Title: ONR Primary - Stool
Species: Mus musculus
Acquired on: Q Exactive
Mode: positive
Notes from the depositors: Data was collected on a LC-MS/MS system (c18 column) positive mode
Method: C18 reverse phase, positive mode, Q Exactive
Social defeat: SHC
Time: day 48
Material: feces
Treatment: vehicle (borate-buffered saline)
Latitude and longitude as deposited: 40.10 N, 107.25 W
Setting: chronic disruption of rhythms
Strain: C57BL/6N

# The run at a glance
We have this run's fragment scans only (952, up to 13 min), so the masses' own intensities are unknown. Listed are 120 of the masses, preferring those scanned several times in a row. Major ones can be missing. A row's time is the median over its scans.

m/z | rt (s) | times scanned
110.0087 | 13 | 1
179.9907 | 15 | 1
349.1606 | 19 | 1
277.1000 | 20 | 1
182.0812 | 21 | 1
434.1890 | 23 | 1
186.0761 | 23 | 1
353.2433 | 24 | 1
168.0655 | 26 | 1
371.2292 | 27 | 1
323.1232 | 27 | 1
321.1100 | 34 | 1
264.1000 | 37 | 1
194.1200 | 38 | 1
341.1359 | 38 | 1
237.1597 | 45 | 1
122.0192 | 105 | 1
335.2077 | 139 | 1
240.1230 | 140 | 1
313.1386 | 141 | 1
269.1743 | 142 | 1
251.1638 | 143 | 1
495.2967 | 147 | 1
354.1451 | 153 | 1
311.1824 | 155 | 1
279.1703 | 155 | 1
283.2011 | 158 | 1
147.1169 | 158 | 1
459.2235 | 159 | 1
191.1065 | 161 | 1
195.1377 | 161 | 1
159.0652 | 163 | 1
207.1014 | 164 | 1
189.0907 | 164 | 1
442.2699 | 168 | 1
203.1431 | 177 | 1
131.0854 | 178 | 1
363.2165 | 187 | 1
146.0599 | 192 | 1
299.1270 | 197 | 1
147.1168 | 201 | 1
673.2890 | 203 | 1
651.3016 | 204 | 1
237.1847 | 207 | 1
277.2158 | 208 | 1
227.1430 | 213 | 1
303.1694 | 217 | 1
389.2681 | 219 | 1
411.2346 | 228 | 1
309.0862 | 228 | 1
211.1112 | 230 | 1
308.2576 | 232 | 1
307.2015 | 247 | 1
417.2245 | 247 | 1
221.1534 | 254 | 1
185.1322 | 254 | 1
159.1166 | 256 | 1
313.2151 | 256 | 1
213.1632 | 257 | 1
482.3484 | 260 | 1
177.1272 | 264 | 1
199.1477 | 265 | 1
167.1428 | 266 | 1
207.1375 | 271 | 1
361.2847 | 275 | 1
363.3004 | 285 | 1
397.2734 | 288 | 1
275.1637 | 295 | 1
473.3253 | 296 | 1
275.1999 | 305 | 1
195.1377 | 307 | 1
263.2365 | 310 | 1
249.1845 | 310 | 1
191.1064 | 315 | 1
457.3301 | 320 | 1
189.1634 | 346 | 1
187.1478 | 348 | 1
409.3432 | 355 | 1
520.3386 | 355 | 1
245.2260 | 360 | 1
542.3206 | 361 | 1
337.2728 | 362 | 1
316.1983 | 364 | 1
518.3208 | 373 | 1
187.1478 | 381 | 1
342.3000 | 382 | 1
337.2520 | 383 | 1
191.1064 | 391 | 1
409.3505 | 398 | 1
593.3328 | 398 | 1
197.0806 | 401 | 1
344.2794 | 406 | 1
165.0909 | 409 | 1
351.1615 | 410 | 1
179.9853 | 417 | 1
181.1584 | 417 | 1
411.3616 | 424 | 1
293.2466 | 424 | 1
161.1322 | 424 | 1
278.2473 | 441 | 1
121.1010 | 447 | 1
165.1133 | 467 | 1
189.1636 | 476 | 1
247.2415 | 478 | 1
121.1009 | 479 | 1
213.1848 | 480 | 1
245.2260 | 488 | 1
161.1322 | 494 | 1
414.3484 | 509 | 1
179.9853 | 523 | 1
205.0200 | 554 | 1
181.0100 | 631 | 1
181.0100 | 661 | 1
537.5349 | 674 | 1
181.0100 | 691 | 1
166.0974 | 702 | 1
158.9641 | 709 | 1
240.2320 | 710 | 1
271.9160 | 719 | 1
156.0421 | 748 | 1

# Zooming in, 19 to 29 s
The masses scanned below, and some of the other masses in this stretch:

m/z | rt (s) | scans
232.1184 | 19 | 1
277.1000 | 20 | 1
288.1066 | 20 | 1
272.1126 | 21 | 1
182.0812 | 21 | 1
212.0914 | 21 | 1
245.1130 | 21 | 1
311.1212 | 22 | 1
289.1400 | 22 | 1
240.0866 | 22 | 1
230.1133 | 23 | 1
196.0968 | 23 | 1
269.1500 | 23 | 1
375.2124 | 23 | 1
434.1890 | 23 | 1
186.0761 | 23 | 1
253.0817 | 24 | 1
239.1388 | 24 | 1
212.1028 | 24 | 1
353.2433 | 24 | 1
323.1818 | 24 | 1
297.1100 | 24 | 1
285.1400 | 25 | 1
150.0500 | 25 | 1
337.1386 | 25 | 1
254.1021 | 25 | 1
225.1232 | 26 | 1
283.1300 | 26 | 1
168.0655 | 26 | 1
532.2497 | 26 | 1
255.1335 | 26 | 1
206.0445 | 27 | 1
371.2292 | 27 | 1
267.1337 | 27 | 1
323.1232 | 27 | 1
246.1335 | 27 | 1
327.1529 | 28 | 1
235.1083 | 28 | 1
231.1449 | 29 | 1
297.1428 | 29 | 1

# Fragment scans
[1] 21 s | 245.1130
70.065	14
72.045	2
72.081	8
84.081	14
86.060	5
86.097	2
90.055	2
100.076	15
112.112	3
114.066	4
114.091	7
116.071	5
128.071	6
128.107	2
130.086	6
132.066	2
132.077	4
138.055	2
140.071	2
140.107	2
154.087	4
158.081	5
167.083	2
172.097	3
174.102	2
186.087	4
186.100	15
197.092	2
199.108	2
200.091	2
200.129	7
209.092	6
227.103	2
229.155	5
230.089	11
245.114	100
Likely formula C10H16N2O5 ([M+H]+, ion C10H17N2O5+). (p = 0.94).
Structure candidates for C10H16N2O5 [M+H]+, most likely first:
- Palythine, COC1=C(N)CC(O)(CO)CC1=NCC(=O)O, p=14%
- Prolylglutamic acid, O=C(O)CCC(NC(=O)C1CCCN1)C(=O)O, p=7%
- something else, p=79%
Annotated peaks:
- 245.114 = C10H17N2O5+ precursor
- 230.089 = C9H14N2O5+•
- 227.103 = C10H15N2O4+
- 209.092 = C10H13N2O3+
- 200.091 = C9H14NO4+
- 199.108 = C9H15N2O3+
- 197.092 = C9H13N2O3+
- 172.097 = C8H14NO3+
- 158.081 = C7H12NO3+
- 154.087 = C8H12NO2+
- 140.107 = C8H14NO+
- 140.071 = C7H10NO2+
- 138.055 = C7H8NO2+
- 132.066 = C5H10NO3+
- 130.086 = C6H12NO2+
- 128.107 = C7H14NO+
- 128.071 = C6H10NO2+
- 116.071 = C5H10NO2+
- 114.091 = C6H12NO+
- 112.112 = C7H14N+
- 100.076 = C5H10NO+
- 90.055 = C3H8NO2+
- 86.097 = C5H12N+
- 86.060 = C4H8NO+
- 84.081 = C5H10N+
- 72.081 = C4H10N+
- 72.045 = C3H6NO+
- 70.065 = C4H8N+

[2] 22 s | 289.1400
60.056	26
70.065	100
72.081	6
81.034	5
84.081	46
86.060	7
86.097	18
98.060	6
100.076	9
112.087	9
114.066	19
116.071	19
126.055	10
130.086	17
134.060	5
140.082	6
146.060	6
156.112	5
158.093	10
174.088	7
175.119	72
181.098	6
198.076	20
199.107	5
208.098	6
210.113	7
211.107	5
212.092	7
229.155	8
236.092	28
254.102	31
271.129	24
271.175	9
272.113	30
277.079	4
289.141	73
Tentative composition C12H21N2O6+. (p = 0.78).
Annotated peaks:
- 289.141 = C12H21N2O6+ precursor
- 272.113 = C12H18NO6+
- 271.129 = C12H19N2O5+
- 254.102 = C12H16NO5+
- 236.092 = C12H14NO4+
- 212.092 = C10H14NO4+
- 210.113 = C11H16NO3+
- 208.098 = C11H14NO3+
- 199.107 = C9H15N2O3+
- 198.076 = C9H12NO4+
- 181.098 = C9H13N2O2+
- 146.060 = C9H8NO+
- 134.060 = C8H8NO+
- 130.086 = C6H12NO2+
- 126.055 = C6H8NO2+
- 116.071 = C5H10NO2+
- 100.076 = C5H10NO+
- 98.060 = C5H8NO+
- 86.097 = C5H12N+
- 86.060 = C4H8NO+
- 84.081 = C5H10N+
- 81.034 = C5H5O+
- 72.081 = C4H10N+
- 70.065 = C4H8N+

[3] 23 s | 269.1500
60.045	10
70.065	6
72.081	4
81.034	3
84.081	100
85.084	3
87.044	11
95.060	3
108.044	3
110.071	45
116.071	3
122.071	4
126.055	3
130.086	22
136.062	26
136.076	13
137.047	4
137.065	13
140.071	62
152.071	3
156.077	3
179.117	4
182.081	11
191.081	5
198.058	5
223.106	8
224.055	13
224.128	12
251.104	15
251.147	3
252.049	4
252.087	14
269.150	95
Neutral losses: CH3NO to 224.128. Fragments with one fitting formula: 140.071 C7H10NO2+, 136.076 C8H10NO+, 136.062 C5H6N5+, 130.086 C6H12NO2+, 110.071 C5H8N3+, 87.044 C4H7O2+, 84.081 C5H10N+, 70.065 C4H8N+, 60.045 C2H6NO+. Often a marker: 136.062 (protonated adenine), 110.071 (histidine immonium), 84.081 (lysine or pipecolate immonium); isomers are possible. Formula: undetermined. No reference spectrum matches.

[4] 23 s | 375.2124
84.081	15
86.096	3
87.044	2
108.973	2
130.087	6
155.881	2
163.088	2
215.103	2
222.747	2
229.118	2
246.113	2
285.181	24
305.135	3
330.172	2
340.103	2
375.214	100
Ranked ion formulas (unconfirmed): C17H31N2O7+, score 0.66. Top candidate: [M+H]+ of C17H30N2O7. Assuming C17H31N2O7+: assigned ions: 305.135 C12H21N2O7+, 285.181 C14H25N2O4+, 246.113 C14H16NO3+, 229.118 C10H17N2O4+, 215.103 C9H15N2O4+, 130.087 C6H12NO2+, 87.044 C4H7O2+, 86.096 C5H12N+, 84.081 C5H10N+. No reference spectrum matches.

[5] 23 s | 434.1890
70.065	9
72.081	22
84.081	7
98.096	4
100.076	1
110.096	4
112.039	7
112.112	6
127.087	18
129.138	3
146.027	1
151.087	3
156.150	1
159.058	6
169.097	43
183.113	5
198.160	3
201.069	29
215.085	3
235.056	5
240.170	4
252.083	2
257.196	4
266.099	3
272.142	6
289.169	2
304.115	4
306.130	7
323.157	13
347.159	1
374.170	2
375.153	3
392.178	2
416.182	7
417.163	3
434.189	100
Likely formula C17H31N5O4S2 ([M+H]+, ion C17H32N5O4S2+). (p = 0.87).
Annotated peaks:
- 434.189 = C17H32N5O4S2+ precursor
- 417.163 = C17H29N4O4S2+
- 375.153 = C15H27N4O3S2+
- 323.157 = C12H27N4O2S2+
- 306.130 = C12H24N3O2S2+
- 304.115 = C12H22N3O2S2+
- 272.142 = C12H22N3O2S+
- 266.099 = C9H20N3O2S2+
- 257.196 = C12H25N4O2+
- 240.170 = C12H22N3O2+
- 235.056 = C8H15N2O2S2+
- 198.160 = C10H20N3O+
- 183.113 = C9H15N2O2+
- 169.097 = C8H13N2O2+
- 159.058 = C6H11N2OS+
- 151.087 = C8H11N2O+
- 129.138 = C7H17N2+
- 127.087 = C6H11N2O+
- 112.112 = C7H14N+
- 112.039 = C5H6NO2+
- 110.096 = C7H12N+
- 98.096 = C6H12N+
- 84.081 = C5H10N+
- 72.081 = C4H10N+
- 70.065 = C4H8N+

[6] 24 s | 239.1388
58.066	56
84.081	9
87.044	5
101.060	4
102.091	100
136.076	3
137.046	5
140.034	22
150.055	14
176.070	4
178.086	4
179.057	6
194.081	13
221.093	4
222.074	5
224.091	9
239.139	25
Likely formula C12H18N2O3 ([M+H]+, ion C12H19N2O3+). This scan alone may not settle the call. (p = 0.84).
Annotated peaks:
- 239.139 = C12H19N2O3+ precursor
- 194.081 = C10H12NO3+
- 150.055 = C8H8NO2+
- 140.034 = C6H6NO3+
- 102.091 = C5H12NO+
- 101.060 = C5H9O2+
- 87.044 = C4H7O2+
- 84.081 = C5H10N+
- 58.066 = C3H8N+

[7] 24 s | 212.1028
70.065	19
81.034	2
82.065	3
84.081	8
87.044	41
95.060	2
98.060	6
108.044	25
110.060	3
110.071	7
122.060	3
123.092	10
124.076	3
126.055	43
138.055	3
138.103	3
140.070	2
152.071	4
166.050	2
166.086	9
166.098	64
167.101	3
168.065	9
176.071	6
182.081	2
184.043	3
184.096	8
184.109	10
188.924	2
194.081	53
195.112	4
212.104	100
Tentative composition C9H14N3O3+. (p = 0.78).
Annotated peaks:
- 212.104 = C9H14N3O3+ precursor
- 184.109 = C8H14N3O2+
- 168.065 = C8H10NO3+
- 166.098 = C8H12N3O+
- 152.071 = C8H10NO2+
- 138.103 = C7H12N3+
- 138.055 = C7H8NO2+
- 126.055 = C6H8NO2+
- 123.092 = C7H11N2+
- 122.060 = C7H8NO+
- 110.071 = C5H8N3+
- 110.060 = C6H8NO+
- 108.044 = C6H6NO+
- 98.060 = C5H8NO+
- 87.044 = C4H7O2+
- 84.081 = C5H10N+
- 82.065 = C5H8N+
- 70.065 = C4H8N+

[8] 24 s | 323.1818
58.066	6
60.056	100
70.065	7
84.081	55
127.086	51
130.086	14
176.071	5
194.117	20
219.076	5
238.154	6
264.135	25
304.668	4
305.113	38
Fragments with one fitting formula: 130.086 C6H12NO2+, 127.086 C6H11N2O+, 84.081 C5H10N+, 70.065 C4H8N+, 58.066 C3H8N+. Often a marker: 84.081 (lysine or pipecolate immonium); isomers are possible. Ranked ion formulas (unconfirmed): C14H23N6O3+, score 0.27. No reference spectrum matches.

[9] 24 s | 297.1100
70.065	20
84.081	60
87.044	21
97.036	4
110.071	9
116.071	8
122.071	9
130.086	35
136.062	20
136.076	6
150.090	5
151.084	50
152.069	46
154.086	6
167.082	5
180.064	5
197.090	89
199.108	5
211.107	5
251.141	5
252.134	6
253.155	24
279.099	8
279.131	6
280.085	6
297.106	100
Fragments with one fitting formula: 167.082 C8H11N2O2+, 154.086 C8H12NO2+, 136.076 C8H10NO+, 136.062 C5H6N5+, 122.071 C6H8N3+, 116.071 C5H10NO2+, 110.071 C5H8N3+, 87.044 C4H7O2+, 84.081 C5H10N+, 70.065 C4H8N+. Often a marker: 136.062 (protonated adenine), 84.081 (lysine or pipecolate immonium), 70.065 (proline immonium); isomers are possible. Formula: undetermined. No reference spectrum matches.

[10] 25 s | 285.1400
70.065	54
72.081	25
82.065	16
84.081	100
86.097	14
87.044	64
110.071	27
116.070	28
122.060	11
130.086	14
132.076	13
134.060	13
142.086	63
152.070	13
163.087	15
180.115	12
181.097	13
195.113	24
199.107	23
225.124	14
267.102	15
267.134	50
Fragments with one fitting formula: 142.086 C7H12NO2+, 130.086 C6H12NO2+, 122.060 C7H8NO+, 116.070 C5H10NO2+, 110.071 C5H8N3+, 86.097 C5H12N+, 84.081 C5H10N+, 82.065 C5H8N+, 72.081 C4H10N+, 70.065 C4H8N+. Often a marker: 110.071 (histidine immonium), 84.081 (lysine or pipecolate immonium), 70.065 (proline immonium); isomers are possible. Formula: undetermined. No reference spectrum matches.

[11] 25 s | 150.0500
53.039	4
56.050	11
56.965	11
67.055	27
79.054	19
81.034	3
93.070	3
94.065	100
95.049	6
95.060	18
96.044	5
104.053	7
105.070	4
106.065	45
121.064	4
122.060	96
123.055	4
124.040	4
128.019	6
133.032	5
Fragments with one fitting formula: 79.054 C6H7+. Formula: undetermined. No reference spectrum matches.

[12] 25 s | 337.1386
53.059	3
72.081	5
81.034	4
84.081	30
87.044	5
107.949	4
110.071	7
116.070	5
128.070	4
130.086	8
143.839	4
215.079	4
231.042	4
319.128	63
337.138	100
Tentative composition C16H21N2O6+. This ion alone may not settle the call. (p = 0.51).
Annotated peaks:
- 337.138 = C16H21N2O6+ precursor
- 319.128 = C16H19N2O5+
- 130.086 = C6H12NO2+
- 128.070 = C6H10NO2+
- 116.070 = C5H10NO2+
- 87.044 = C4H7O2+
- 84.081 = C5H10N+
- 81.034 = C5H5O+
- 72.081 = C4H10N+

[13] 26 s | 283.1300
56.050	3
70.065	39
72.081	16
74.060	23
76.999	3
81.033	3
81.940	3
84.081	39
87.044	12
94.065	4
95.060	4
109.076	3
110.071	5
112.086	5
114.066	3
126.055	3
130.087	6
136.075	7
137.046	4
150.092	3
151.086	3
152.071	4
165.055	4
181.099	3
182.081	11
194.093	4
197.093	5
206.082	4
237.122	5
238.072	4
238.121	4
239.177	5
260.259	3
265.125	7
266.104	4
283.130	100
Neutral losses: NH3 to 266.104, C2H7N to 238.072. Fragments with one fitting formula: 152.071 C8H10NO2+, 150.092 C9H12NO+, 137.046 C5H5N4O+, 130.087 C6H12NO2+, 126.055 C6H8NO2+, 114.066 C4H8N3O+, 112.086 C5H10N3+, 110.071 C5H8N3+, 109.076 C6H9N2+, 95.060 C5H7N2+, 94.065 C6H8N+, 87.044 C4H7O2+, 84.081 C5H10N+, 81.033 C5H5O+, 74.060 C3H8NO+, 72.081 C4H10N+, 70.065 C4H8N+, 56.050 C3H6N+. Often a marker: 84.081 (lysine or pipecolate immonium), 70.065 (proline immonium); isomers are possible. Ranked ion formulas (unconfirmed): C14H15N6O+, score 0.29. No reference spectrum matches.

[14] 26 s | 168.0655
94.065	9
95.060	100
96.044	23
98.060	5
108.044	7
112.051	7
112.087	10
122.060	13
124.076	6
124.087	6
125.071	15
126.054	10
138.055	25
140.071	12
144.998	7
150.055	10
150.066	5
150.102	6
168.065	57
Tentative composition C8H10NO3+.

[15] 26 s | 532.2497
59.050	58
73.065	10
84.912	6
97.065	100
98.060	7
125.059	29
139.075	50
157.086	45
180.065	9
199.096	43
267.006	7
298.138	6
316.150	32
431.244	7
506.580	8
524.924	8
Fragments with one fitting formula: 157.086 C8H13O3+, 139.075 C8H11O2+, 125.059 C7H9O2+, 98.060 C5H8NO+, 97.065 C6H9O+, 73.065 C4H9O+, 59.050 C3H7O+. Ranked ion formulas (unconfirmed): C26H39NNaO9+, score 0.21. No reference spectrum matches.

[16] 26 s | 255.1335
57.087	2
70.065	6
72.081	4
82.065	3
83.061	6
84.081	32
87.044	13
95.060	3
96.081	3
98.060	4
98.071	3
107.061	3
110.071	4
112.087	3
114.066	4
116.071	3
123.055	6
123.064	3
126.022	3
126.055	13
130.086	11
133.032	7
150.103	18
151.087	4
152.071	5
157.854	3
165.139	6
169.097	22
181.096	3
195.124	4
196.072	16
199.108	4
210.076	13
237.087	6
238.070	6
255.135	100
Likely formula C12H18N2O4 ([M+H]+, ion C12H19N2O4+). (p = 0.90).
Structure candidates for C12H18N2O4 [M+H]+, most likely first:
- Pyridosine, Cc1cc(=O)c(O)cn1CCCCC(N)C(=O)O, p=25%
- Furosine, NC(CCCCNCC(=O)c1ccco1)C(=O)O, p=7%
- Cc1c(O)c(=O)ccn1CCCCC(N)C(=O)O, p=4%
- something else, p=64%
Annotated peaks:
- 255.135 = C12H19N2O4+ precursor
- 210.076 = C10H12NO4+
- 199.108 = C9H15N2O3+
- 169.097 = C8H13N2O2+
- 165.139 = C10H17N2+
- 152.071 = C8H10NO2+
- 151.087 = C8H11N2O+
- 130.086 = C6H12NO2+
- 126.055 = C6H8NO2+
- 123.064 = C4H11O4+
- 123.055 = C6H7N2O+
- 116.071 = C5H10NO2+
- 107.061 = C6H7N2+
- 98.060 = C5H8NO+
- 96.081 = C6H10N+
- 95.060 = C5H7N2+
- 87.044 = C4H7O2+
- 84.081 = C5H10N+
- 83.061 = C4H7N2+
- 82.065 = C5H8N+
- 72.081 = C4H10N+
- 70.065 = C4H8N+

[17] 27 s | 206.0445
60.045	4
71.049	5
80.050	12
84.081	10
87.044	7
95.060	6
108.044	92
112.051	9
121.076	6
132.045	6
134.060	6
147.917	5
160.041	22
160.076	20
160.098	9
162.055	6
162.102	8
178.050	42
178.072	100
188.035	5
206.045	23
Composition C10H8NO4+; not identified further. This scan alone may not settle the call.

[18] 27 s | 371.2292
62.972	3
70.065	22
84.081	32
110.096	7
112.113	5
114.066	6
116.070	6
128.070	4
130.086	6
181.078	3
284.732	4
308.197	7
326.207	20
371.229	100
Neutral losses: CH3NO to 326.207. Fragments with one fitting formula: 130.086 C6H12NO2+, 128.070 C6H10NO2+, 116.070 C5H10NO2+, 114.066 C4H8N3O+, 110.096 C7H12N+, 84.081 C5H10N+, 70.065 C4H8N+. Often a marker: 84.081 (lysine or pipecolate immonium), 70.065 (proline immonium); isomers are possible. Formula: undetermined. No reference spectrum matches.

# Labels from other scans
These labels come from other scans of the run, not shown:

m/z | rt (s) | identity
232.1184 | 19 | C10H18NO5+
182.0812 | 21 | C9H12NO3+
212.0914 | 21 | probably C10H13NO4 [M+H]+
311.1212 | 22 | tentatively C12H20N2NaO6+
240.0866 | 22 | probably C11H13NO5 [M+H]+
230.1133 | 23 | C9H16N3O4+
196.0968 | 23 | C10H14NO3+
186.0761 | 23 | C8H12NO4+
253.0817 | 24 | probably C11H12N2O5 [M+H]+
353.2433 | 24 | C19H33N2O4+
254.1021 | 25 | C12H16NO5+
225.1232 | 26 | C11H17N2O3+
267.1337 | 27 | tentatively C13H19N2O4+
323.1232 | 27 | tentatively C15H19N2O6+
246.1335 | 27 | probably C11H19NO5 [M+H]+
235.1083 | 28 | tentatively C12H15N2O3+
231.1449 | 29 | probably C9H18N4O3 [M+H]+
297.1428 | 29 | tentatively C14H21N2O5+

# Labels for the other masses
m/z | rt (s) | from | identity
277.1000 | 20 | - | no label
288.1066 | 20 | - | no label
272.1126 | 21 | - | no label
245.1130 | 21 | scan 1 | probably C10H16N2O5 [M+H]+
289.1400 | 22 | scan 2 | tentatively C12H21N2O6+
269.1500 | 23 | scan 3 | no label
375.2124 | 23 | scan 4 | no label
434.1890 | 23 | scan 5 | probably C17H31N5O4S2 [M+H]+
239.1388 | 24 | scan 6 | probably C12H18N2O3 [M+H]+
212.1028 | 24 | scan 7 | tentatively C9H14N3O3+
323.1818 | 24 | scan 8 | no label
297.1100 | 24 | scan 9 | no label
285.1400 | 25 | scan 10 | no label
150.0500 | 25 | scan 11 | no label
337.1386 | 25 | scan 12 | tentatively C16H21N2O6+
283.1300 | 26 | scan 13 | no label
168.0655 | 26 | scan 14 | tentatively C8H10NO3+
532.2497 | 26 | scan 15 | no label
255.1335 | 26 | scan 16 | probably C12H18N2O4 [M+H]+
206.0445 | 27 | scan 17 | probably C10H8NO4+
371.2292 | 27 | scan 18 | no label
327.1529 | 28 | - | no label